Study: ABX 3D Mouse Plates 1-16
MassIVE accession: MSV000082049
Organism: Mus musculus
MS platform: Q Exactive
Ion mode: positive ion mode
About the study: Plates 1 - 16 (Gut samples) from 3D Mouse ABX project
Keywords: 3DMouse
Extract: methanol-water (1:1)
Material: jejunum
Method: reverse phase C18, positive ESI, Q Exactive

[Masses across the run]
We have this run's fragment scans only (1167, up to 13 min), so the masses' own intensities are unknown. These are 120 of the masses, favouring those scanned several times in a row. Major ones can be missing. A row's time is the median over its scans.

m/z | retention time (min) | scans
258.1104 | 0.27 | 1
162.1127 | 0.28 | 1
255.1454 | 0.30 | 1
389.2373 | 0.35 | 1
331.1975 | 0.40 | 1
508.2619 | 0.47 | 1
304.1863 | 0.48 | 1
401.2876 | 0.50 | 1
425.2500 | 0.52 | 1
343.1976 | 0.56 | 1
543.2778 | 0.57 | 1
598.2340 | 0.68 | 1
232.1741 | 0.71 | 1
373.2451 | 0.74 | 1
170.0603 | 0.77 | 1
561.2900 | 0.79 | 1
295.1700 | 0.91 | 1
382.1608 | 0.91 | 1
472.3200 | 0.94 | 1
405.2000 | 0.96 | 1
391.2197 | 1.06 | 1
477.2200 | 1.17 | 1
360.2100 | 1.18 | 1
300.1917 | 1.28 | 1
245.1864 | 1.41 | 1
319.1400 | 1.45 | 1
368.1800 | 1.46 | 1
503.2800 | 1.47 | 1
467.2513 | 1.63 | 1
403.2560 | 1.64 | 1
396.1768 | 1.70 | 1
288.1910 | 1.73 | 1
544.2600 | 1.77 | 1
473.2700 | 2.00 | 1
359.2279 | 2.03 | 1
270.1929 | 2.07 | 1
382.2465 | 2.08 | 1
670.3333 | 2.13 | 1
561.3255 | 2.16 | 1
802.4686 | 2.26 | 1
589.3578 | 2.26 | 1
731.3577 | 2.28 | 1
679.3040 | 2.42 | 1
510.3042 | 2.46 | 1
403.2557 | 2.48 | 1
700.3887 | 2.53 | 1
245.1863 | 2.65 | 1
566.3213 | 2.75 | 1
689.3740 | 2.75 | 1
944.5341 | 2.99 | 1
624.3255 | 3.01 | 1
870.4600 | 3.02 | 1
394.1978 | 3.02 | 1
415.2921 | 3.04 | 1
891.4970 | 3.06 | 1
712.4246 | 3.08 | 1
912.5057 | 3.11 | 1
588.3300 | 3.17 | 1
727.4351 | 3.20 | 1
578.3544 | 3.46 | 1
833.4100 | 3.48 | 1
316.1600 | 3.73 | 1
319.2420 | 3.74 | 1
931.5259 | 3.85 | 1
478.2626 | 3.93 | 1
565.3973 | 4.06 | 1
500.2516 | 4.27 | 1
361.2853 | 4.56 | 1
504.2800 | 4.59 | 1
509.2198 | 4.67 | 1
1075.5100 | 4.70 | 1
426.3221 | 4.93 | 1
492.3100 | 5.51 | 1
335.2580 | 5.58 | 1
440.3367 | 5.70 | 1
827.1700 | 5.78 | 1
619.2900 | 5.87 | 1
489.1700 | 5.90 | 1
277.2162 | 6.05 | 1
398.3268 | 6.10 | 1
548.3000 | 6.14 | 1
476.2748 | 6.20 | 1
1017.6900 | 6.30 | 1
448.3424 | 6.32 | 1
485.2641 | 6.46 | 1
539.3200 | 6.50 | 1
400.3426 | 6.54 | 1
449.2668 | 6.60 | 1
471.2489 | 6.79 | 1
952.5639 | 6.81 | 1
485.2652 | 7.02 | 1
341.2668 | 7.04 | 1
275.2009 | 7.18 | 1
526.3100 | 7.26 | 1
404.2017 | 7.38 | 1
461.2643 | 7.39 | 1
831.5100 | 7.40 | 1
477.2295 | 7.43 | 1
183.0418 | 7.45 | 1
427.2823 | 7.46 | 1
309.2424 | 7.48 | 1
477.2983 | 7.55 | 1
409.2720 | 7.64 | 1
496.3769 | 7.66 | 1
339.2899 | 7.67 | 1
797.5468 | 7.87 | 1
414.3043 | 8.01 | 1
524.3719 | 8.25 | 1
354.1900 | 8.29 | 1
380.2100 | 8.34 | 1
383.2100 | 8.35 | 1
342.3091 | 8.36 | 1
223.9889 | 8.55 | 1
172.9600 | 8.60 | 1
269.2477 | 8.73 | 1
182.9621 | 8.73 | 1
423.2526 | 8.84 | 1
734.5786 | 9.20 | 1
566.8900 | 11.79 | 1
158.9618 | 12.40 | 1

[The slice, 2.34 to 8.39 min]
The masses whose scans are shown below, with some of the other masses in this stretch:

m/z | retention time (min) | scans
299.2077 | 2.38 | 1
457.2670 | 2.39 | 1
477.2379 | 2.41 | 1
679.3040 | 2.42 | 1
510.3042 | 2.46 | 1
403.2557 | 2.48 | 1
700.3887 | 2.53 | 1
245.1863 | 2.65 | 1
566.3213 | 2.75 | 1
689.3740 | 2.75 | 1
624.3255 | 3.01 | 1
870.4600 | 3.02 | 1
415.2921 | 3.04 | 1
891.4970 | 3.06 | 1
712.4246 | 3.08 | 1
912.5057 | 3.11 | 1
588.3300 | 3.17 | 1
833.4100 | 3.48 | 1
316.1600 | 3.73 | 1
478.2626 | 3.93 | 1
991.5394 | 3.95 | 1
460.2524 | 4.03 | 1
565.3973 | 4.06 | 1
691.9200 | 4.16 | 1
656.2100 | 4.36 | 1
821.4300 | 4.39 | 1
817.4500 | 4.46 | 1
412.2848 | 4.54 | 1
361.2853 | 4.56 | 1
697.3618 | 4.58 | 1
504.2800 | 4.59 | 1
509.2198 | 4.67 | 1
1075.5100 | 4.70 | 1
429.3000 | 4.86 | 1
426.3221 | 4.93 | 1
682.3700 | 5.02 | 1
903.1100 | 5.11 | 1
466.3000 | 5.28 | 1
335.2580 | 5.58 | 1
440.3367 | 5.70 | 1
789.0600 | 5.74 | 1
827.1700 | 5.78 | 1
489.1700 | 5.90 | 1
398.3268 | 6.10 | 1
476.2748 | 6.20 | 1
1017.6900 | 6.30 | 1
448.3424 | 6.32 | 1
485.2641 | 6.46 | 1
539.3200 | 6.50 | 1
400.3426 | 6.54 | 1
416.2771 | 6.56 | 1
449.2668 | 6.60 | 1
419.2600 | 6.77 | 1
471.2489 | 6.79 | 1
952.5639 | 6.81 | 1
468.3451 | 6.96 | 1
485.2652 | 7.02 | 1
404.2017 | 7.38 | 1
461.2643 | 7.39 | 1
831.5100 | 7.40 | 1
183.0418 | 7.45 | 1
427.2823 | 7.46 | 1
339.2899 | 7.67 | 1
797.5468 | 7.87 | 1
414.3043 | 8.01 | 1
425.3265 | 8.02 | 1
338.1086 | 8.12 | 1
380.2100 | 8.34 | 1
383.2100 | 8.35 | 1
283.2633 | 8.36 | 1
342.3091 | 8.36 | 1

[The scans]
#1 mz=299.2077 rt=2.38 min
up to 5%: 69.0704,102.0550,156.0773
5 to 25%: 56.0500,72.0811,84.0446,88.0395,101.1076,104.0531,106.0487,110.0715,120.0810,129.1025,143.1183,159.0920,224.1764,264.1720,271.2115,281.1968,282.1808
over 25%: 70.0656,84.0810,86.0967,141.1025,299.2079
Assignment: Best ion formula, uncertain: C14H27N4O3+. Estimated probability 0.65.
Assigned peaks: 56.0500 C3H6N+; 69.0704 C5H9+; 70.0656 C4H8N+; 72.0811 C4H10N+; 84.0446 C4H6NO+; 84.0810 C5H10N+; 86.0967 C5H12N+; 88.0395 C3H6NO2+; 101.1076 C5H13N2+ (C9H14N2O3 lost); 102.0550 C4H8NO2+ (C10H19N3O lost); 110.0715 C5H8N3+ (C9H19NO3 lost); 120.0810 C8H10N+ (C6H17N3O3 lost); 141.1025 C7H13N2O+ (C7H14N2O2 lost); 143.1183 C7H15N2O+ (C7H12N2O2 lost); 156.0773 C6H10N3O2+ (C8H17NO lost); 159.0920 C10H11N2+; 224.1764 C12H22N3O+ (C2H5NO2 lost); 264.1720 C14H22N3O2+ (H2O + NH3 lost); 281.1968 C14H25N4O2+ (H2O lost); 282.1808 C14H24N3O3+ (NH3 lost); 299.2079 C14H27N4O3+ (precursor)

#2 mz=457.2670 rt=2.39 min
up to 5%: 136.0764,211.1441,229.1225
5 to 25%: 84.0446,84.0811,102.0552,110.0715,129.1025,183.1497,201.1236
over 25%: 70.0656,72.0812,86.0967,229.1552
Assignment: Composition C21H37N4O7+; not identified further. Estimated probability 0.98.
Assigned peaks: 70.0656 C4H8N+; 72.0812 C4H10N+; 84.0446 C4H6NO+; 84.0811 C5H10N+; 86.0967 C5H12N+; 102.0552 C4H8NO2+; 110.0715 C5H8N3+; 136.0764 C8H10NO+; 183.1497 C10H19N2O+; 201.1236 C9H17N2O3+; 211.1441 C11H19N2O2+; 229.1225 C15H17O2+; 229.1552 C11H21N2O3+

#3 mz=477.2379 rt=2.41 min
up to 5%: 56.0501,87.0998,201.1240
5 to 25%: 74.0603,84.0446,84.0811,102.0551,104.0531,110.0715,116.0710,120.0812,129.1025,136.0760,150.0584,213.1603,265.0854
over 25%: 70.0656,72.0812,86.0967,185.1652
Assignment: Likely formula C20H36N4O7S ([M+H]+, ion C20H37N4O7S+). Estimated probability 0.99.
Assigned peaks: 56.0501 C3H6N+; 70.0656 C4H8N+; 72.0812 C4H10N+; 74.0603 C3H8NO+; 84.0446 C4H6NO+; 84.0811 C5H10N+; 86.0967 C5H12N+; 102.0551 C4H8NO2+; 104.0531 C4H10NS+; 110.0715 C5H8N3+; 116.0710 C5H10NO2+; 120.0812 C8H10N+; 136.0760 C8H10NO+; 150.0584 C5H12NO2S+; 185.1652 C10H21N2O+; 201.1240 C9H17N2O3+; 213.1603 C11H21N2O2+; 265.0854 C9H17N2O5S+

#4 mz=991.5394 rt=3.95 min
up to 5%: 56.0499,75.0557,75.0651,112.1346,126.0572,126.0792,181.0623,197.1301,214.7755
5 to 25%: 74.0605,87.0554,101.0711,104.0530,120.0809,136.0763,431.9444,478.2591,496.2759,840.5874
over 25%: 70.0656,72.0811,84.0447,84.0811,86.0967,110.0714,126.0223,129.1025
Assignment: Composition C52H83N2O12S2+; not identified further. Estimated probability 0.92. Class: Steroids and steroid derivatives. Another ion of the same compound would help confirm this.
Assigned peaks: 56.0499 C3H6N+; 70.0656 C4H8N+; 72.0811 C4H10N+; 74.0605 C3H8NO+; 75.0557 C2H7N2O+; 84.0447 C4H6NO+; 84.0811 C5H10N+; 86.0967 C5H12N+; 87.0554 C3H7N2O+; 101.0711 C4H9N2O+; 104.0530 C4H10NS+; 120.0809 C8H10N+; 126.0223 C2H8NO3S+; 136.0763 C8H10NO+

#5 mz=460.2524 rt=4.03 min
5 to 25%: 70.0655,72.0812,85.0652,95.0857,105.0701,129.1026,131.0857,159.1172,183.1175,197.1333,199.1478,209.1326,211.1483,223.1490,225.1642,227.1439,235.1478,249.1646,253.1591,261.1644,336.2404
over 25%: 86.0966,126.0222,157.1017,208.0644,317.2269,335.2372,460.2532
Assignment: Best ion formula, uncertain: C26H38NO4S+. Estimated probability 0.53.
Assigned peaks: 70.0655 C4H8N+; 72.0812 C4H10N+; 85.0652 C5H9O+; 86.0966 C5H12N+; 95.0857 C7H11+; 105.0701 C8H9+; 126.0222 C2H8NO3S+; 131.0857 C10H11+; 157.1017 C12H13+; 159.1172 C12H15+; 183.1175 C14H15+; 197.1333 C15H17+; 199.1478 C15H19+; 208.0644 C7H14NO4S+; 209.1326 C16H17+; 211.1483 C16H19+; 223.1490 C17H19+; 225.1642 C17H21+; 227.1439 C16H19O+; 235.1478 C18H19+; 249.1646 C19H21+; 253.1591 C18H21O+; 261.1644 C20H21+; 317.2269 C24H29+; 335.2372 C24H31O+ (C2H7NO3S lost); 460.2532 C26H38NO4S+ (precursor)

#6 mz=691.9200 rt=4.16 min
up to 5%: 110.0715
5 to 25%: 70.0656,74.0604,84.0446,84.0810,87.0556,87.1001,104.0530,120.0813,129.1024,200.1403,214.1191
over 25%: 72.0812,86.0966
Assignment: Low-mass fragments fit 120.0813 C8H10N+, 87.0556 C3H7N2O+, 86.0966 C5H12N+, 84.0810 C5H10N+, 84.0446 C4H6NO+, 74.0604 C3H8NO+, 72.0812 C4H10N+, 70.0656 C4H8N+. Often a marker: 86.0966 (leucine or isoleucine immonium), 84.0810 (lysine or pipecolate immonium), 70.0656 (proline immonium); isomers are possible. Formula: undetermined. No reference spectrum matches.

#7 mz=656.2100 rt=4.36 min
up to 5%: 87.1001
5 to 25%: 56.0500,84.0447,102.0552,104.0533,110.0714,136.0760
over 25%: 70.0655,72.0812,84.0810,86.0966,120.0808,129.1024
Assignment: Low-mass fragments fit 136.0760 C8H10NO+, 120.0808 C8H10N+, 110.0714 C5H8N3+, 102.0552 C4H8NO2+, 86.0966 C5H12N+, 84.0810 C5H10N+, 84.0447 C4H6NO+, 72.0812 C4H10N+, 70.0655 C4H8N+, 56.0500 C3H6N+. Often a marker: 120.0808 (phenylalanine immonium), 110.0714 (histidine immonium), 86.0966 (leucine or isoleucine immonium); isomers are possible. Formula: undetermined. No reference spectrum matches.

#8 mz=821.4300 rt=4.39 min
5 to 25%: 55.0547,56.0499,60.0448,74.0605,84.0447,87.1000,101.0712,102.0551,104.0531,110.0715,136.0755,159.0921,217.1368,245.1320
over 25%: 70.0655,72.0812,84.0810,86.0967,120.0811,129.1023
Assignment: Low-mass fragments fit 159.0921 C10H11N2+, 120.0811 C8H10N+, 110.0715 C5H8N3+, 102.0551 C4H8NO2+, 101.0712 C4H9N2O+, 86.0967 C5H12N+, 84.0810 C5H10N+, 84.0447 C4H6NO+, 74.0605 C3H8NO+, 72.0812 C4H10N+, 70.0655 C4H8N+, 60.0448 C2H6NO+, 56.0499 C3H6N+, 55.0547 C4H7+. Often a marker: 120.0811 (phenylalanine immonium), 110.0715 (histidine immonium), 86.0967 (leucine or isoleucine immonium); isomers are possible. Formula: undetermined. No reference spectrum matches.

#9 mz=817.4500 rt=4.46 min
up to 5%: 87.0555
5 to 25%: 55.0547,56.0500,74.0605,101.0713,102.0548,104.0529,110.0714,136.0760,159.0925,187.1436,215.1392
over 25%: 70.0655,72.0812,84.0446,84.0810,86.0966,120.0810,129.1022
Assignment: Low-mass fragments fit 159.0925 C10H11N2+, 136.0760 C8H10NO+, 120.0810 C8H10N+, 110.0714 C5H8N3+, 102.0548 C4H8NO2+, 101.0713 C4H9N2O+, 86.0966 C5H12N+, 84.0810 C5H10N+, 84.0446 C4H6NO+, 74.0605 C3H8NO+, 72.0812 C4H10N+, 70.0655 C4H8N+, 56.0500 C3H6N+, 55.0547 C4H7+. Often a marker: 136.0760 (tyrosine immonium), 120.0810 (phenylalanine immonium), 110.0714 (histidine immonium); isomers are possible. Formula: undetermined. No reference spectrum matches.

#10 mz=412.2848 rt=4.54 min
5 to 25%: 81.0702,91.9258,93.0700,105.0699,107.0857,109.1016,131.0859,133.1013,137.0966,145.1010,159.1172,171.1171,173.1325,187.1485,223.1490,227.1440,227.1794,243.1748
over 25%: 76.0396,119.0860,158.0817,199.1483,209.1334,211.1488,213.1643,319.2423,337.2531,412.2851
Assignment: Level 3: related to the [M+H-2H2O]+ ion of glycodeoxycholic acid, CC(CCC(=O)NCC(=O)O)C1CCC2C3CCC4CC(O)CCC4(C)C3CC(O)C12C, with -H2 (-2.0157 Da). That gives C26H38NO3+. The scaffold is a hypothesis.
Assigned peaks: 76.0396 C2H6NO2+; 81.0702 C6H9+; 93.0700 C7H9+; 105.0699 C8H9+; 107.0857 C8H11+; 109.1016 C8H13+; 119.0860 C9H11+; 131.0859 C10H11+; 133.1013 C10H13+; 145.1010 C11H13+; 158.0817 C7H12NO3+; 159.1172 C12H15+; 171.1171 C13H15+; 173.1325 C13H17+; 187.1485 C14H19+; 199.1483 C15H19+; 209.1334 C16H17+; 211.1488 C16H19+; 213.1643 C16H21+ (C10H17NO3 lost); 223.1490 C17H19+ (C9H19NO3 lost); 227.1440 C16H19O+ (C10H19NO2 lost); 227.1794 C17H23+ (C9H15NO3 lost); 243.1748 C17H23O+ (C9H15NO2 lost); 319.2423 C24H31+ (C2H7NO3 lost); 337.2531 C24H33O+ (C2H5NO2 lost); 412.2851 C26H38NO3+ (precursor)

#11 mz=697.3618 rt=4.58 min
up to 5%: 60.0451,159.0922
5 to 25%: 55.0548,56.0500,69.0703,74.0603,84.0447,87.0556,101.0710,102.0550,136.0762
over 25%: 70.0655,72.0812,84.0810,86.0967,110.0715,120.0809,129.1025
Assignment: Low-mass fragments fit 136.0762 C8H10NO+, 120.0809 C8H10N+, 110.0715 C5H8N3+, 102.0550 C4H8NO2+, 101.0710 C4H9N2O+, 87.0556 C3H7N2O+, 86.0967 C5H12N+, 84.0810 C5H10N+, 84.0447 C4H6NO+, 74.0603 C3H8NO+, 72.0812 C4H10N+, 70.0655 C4H8N+, 69.0703 C5H9+, 56.0500 C3H6N+, 55.0548 C4H7+. Often a marker: 120.0809 (phenylalanine immonium), 110.0715 (histidine immonium), 86.0967 (leucine or isoleucine immonium); isomers are possible. Formula: undetermined. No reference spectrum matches.

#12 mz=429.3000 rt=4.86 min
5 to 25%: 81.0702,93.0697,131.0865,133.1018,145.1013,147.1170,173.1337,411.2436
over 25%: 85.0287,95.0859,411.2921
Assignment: Composition C27H41O4+; not identified further. Estimated probability 0.98.
Structure candidates for C27H40O4 [M+H]+, most likely first: C=C1CCC(O)CC1=CC=C1CCCC2(C)C1CCC2C(C)CC1CC(C)(O)C(=O)O1, p=19%; Neoruscogenin, C=C1CCC2(OC1)OC1CC3C4CC=C5CC(O)CC(O)C5(C)C4CCC3(C)C1C2C, p=7%; 3-Oxo-21, COC1OC(=O)CC1C1CCC2(C)C3=CCC4C(C)(C)C(=O)CCC4(C)C3CCC12C, p=4%; other, p=70%
Assigned peaks: 81.0702 C6H9+; 85.0287 C4H5O2+; 93.0697 C7H9+; 95.0859 C7H11+; 131.0865 C10H11+; 133.1018 C10H13+; 145.1013 C11H13+; 147.1170 C11H15+; 173.1337 C13H17+

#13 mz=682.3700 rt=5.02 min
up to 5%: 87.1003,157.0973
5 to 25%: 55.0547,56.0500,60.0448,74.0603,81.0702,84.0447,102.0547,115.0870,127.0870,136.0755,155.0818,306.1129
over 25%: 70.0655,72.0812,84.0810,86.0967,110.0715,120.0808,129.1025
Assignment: Low-mass fragments fit 155.0818 C7H11N2O2+, 127.0870 C6H11N2O+, 120.0808 C8H10N+, 115.0870 C5H11N2O+, 110.0715 C5H8N3+, 102.0547 C4H8NO2+, 86.0967 C5H12N+, 84.0810 C5H10N+, 84.0447 C4H6NO+, 81.0702 C6H9+, 74.0603 C3H8NO+, 72.0812 C4H10N+, 70.0655 C4H8N+, 60.0448 C2H6NO+, 56.0500 C3H6N+, 55.0547 C4H7+. Often a marker: 120.0808 (phenylalanine immonium), 110.0715 (histidine immonium), 86.0967 (leucine or isoleucine immonium); isomers are possible. Formula candidates: C37H52N3O9+ 0.12. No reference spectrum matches.

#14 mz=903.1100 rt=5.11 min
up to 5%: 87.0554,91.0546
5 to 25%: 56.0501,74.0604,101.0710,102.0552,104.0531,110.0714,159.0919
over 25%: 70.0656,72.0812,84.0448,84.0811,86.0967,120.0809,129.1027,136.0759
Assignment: Low-mass fragments fit 159.0919 C10H11N2+, 136.0759 C8H10NO+, 120.0809 C8H10N+, 110.0714 C5H8N3+, 102.0552 C4H8NO2+, 101.0710 C4H9N2O+, 86.0967 C5H12N+, 84.0811 C5H10N+, 84.0448 C4H6NO+, 74.0604 C3H8NO+, 72.0812 C4H10N+, 70.0656 C4H8N+, 56.0501 C3H6N+. Often a marker: 159.0919 (tryptophan immonium), 136.0759 (tyrosine immonium), 120.0809 (phenylalanine immonium); isomers are possible. Formula: undetermined. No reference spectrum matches.

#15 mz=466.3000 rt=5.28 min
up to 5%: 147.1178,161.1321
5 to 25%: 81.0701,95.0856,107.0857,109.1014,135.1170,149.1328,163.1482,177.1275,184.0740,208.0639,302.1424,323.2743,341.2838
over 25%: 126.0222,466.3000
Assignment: Composition C26H44NO4S+; not identified further. Estimated probability 1.00. Class: Steroids and steroid derivatives.
Assigned peaks: 81.0701 C6H9+; 95.0856 C7H11+; 107.0857 C8H11+; 109.1014 C8H13+; 126.0222 C2H8NO3S+; 135.1170 C10H15+; 147.1178 C11H15+; 149.1328 C11H17+; 161.1321 C12H17+; 163.1482 C12H19+; 177.1275 C12H17O+; 208.0639 C7H14NO4S+; 302.1424 C14H24NO4S+ (C12H20 lost); 323.2743 C24H35+; 341.2838 C24H37O+ (C2H7NO3S lost); 466.3000 C26H44NO4S+ (precursor)

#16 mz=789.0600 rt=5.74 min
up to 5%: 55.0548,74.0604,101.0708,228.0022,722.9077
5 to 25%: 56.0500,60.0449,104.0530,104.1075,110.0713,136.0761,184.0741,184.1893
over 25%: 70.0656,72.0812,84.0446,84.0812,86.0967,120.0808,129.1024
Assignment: Low-mass fragments fit 136.0761 C8H10NO+, 120.0808 C8H10N+, 110.0713 C5H8N3+, 104.1075 C5H14NO+, 86.0967 C5H12N+, 84.0812 C5H10N+, 84.0446 C4H6NO+, 72.0812 C4H10N+, 70.0656 C4H8N+, 60.0449 C2H6NO+, 56.0500 C3H6N+. Often a marker: 136.0761 (tyrosine immonium), 120.0808 (phenylalanine immonium), 110.0713 (histidine immonium); isomers are possible. Formula: undetermined. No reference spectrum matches.

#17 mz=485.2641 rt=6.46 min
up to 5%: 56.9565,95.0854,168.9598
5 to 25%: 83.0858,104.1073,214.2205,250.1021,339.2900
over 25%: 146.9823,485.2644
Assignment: Composition C23H43NaO7P+; not identified further. Another ion of the same compound would help confirm this. Estimated probability 0.95.
Assigned peaks: 83.0858 C6H11+; 95.0854 C7H11+; 146.9823 C2H5NaO4P+; 339.2900 C21H39O3+ (C2H4NaO4P lost); 485.2644 C23H43NaO7P+ (precursor)

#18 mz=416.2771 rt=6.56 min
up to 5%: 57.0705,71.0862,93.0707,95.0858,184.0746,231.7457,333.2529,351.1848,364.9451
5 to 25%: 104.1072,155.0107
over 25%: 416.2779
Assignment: Best ion formula, uncertain: C23H39NNaO4+. Estimated probability 0.62.
Structure candidates for C23H39NO4 [M+Na]+, most likely first: 2,2-dimethyl-N-(2,4,6-trimethoxyphenyl)dodecanamide, CCCCCCCCCCC(C)(C)C(=O)Nc1c(OC)cc(OC)cc1OC, p=48%; other, p=52%
Assigned peaks: 57.0705 C4H9+; 71.0862 C5H11+; 93.0707 C7H9+; 95.0858 C7H11+; 104.1072 C5H14NO+; 416.2779 C23H39NNaO4+ (precursor)

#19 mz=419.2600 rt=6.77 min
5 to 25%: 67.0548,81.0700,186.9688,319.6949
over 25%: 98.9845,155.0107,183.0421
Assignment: Low-mass fragments fit 81.0700 C6H9+, 67.0548 C5H7+. Formula: undetermined. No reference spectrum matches.

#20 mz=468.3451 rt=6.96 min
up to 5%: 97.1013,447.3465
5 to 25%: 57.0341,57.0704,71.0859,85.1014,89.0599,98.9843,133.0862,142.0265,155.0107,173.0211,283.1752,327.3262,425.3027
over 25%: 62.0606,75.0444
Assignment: Composition C23H51NO6P+; not identified further. Possibly formed in the source. Estimated probability 1.00.
Assigned peaks: 57.0341 C3H5O+; 57.0704 C4H9+; 62.0606 C2H8NO+; 71.0859 C5H11+; 75.0444 C3H7O2+; 85.1014 C6H13+; 97.1013 C7H13+; 98.9843 H4O4P+; 142.0265 C2H9NO4P+; 155.0107 C3H8O5P+; 173.0211 C3H10O6P+; 327.3262 C21H43O2+ (C2H8NO4P lost); 425.3027 C21H46O6P+ (C2H5N lost)

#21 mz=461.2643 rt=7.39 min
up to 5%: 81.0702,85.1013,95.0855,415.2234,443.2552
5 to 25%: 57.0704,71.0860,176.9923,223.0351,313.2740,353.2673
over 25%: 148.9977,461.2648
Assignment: Likely formula C21H43O7P ([M+Na]+, ion C21H43NaO7P+). Estimated probability 0.94. Class: Glycerophospholipids.
Structure candidates for C21H43O7P [M+Na]+, most likely first: CCCCCCCCCCCCCCCC(=O)OCC(O)COP(=O)(O)OCC, p=47%; CCCCCCCCCCCCCCCC(=O)OCC(O)COP(=O)(OC)OC, p=22%; other, p=31%
Assigned peaks: 57.0704 C4H9+; 71.0860 C5H11+; 81.0702 C6H9+; 85.1013 C6H13+; 95.0855 C7H11+; 148.9977 C2H7NaO4P+; 176.9923 C3H7NaO5P+; 223.0351 C5H13NaO6P+; 313.2740 C19H37O3+ (C2H6NaO4P lost); 353.2673 C19H38NaO4+ (C2H5O3P lost); 415.2234 C19H37NaO6P+ (C2H6O lost); 443.2552 C21H41NaO6P+ (H2O lost); 461.2648 C21H43NaO7P+ (precursor)

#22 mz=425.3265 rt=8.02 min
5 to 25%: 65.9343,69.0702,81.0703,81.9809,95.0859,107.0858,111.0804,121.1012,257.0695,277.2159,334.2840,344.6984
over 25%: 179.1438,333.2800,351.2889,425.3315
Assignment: Formula candidates: C25H45O5+ 0.89. The first would be C25H44O5 as [M+H]+. Under C25H45O5+: assigned ions: 351.2889 C22H39O3+, 333.2800 C22H37O2+, 277.2159 C18H29O2+, 179.1438 C12H19O+, 121.1012 C9H13+, 111.0804 C7H11O+, 107.0858 C8H11+, 95.0859 C7H11+, 81.0703 C6H9+, 69.0702 C5H9+. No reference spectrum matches.

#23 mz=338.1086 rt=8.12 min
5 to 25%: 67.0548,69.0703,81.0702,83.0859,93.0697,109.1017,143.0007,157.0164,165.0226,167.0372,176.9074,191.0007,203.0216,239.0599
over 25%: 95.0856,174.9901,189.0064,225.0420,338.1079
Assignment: Low-mass fragments fit 109.1017 C8H13+, 95.0856 C7H11+, 93.0697 C7H9+, 83.0859 C6H11+, 81.0702 C6H9+, 69.0703 C5H9+, 67.0548 C5H7+. Formula: undetermined. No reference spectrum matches.

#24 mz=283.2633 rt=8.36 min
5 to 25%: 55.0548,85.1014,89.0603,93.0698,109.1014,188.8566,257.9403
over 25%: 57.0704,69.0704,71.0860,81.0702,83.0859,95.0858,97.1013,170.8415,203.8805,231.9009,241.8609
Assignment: Composition C18H35O2+; not identified further. Estimated probability 1.00.
Structure candidates for C18H36O3 [M+H-H2O]+, most likely first: 2-Hydroxyethyl palmitate, CCCCCCCCCCCCCCCC(=O)OCCO, p=27%; other, p=73%
Assigned peaks: 55.0548 C4H7+; 57.0704 C4H9+; 69.0704 C5H9+; 71.0860 C5H11+; 81.0702 C6H9+; 83.0859 C6H11+; 85.1014 C6H13+ (C12H22O2 lost); 93.0698 C7H9+; 95.0858 C7H11+ (C11H24O2 lost); 97.1013 C7H13+ (C11H22O2 lost); 109.1014 C8H13+ (C10H22O2 lost)

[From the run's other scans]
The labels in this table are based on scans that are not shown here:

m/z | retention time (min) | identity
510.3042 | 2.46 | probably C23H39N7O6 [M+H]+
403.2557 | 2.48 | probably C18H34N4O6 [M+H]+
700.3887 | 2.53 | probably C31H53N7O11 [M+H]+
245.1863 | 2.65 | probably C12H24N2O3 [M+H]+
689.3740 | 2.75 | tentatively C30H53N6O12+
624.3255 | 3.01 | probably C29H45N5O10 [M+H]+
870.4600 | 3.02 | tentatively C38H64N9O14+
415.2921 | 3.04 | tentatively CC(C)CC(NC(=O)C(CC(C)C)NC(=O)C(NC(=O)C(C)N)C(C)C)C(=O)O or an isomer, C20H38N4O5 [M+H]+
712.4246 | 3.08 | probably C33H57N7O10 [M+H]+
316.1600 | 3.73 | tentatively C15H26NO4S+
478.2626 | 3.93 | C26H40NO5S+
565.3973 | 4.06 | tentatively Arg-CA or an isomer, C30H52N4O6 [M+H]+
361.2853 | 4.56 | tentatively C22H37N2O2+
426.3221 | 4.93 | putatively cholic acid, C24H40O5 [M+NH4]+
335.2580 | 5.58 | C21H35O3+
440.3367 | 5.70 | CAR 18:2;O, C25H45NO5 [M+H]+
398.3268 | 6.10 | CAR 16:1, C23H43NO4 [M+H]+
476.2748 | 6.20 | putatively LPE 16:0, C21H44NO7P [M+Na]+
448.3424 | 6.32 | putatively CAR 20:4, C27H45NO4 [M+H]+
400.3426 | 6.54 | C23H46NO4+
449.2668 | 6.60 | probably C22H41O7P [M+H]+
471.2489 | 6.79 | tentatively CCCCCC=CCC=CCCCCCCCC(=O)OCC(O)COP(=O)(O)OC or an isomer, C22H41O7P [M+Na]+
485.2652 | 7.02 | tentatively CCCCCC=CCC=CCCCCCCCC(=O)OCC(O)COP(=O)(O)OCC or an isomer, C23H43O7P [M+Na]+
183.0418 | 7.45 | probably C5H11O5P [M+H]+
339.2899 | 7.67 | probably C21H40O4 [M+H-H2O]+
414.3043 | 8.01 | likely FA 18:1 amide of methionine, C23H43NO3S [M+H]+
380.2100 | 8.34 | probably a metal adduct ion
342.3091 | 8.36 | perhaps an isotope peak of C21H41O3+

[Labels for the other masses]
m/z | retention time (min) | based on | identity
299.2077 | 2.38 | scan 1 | tentatively C14H27N4O3+
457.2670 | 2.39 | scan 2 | C21H37N4O7+
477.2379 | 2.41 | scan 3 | probably C20H36N4O7S [M+H]+
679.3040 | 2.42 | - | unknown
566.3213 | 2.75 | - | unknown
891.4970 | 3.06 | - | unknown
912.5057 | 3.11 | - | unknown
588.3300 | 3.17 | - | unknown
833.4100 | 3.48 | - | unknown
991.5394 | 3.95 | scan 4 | probably C52H83N2O12S2+
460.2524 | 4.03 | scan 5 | tentatively C26H38NO4S+
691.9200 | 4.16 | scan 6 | unknown
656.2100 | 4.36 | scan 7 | unknown
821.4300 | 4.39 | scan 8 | unknown
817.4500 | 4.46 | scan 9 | unknown
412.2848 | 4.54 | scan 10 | C26H38NO3+
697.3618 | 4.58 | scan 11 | unknown
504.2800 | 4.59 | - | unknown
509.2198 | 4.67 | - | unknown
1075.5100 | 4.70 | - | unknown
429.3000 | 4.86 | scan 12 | C27H41O4+
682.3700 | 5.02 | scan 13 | unknown
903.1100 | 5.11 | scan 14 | unknown
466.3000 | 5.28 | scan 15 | C26H44NO4S+
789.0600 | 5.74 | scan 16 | unknown
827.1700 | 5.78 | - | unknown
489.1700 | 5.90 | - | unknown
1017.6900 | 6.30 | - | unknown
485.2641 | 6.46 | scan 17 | probably C23H43NaO7P+
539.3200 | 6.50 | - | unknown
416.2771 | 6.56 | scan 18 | tentatively C23H39NNaO4+
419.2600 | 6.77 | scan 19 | unknown
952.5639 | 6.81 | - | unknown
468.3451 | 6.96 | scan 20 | C23H51NO6P+
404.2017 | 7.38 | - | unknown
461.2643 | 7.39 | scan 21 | probably C21H43O7P [M+Na]+
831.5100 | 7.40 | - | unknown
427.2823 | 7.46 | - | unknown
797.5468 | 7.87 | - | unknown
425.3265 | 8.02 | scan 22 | unknown
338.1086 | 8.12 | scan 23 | unknown
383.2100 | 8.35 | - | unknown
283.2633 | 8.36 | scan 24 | C18H35O2+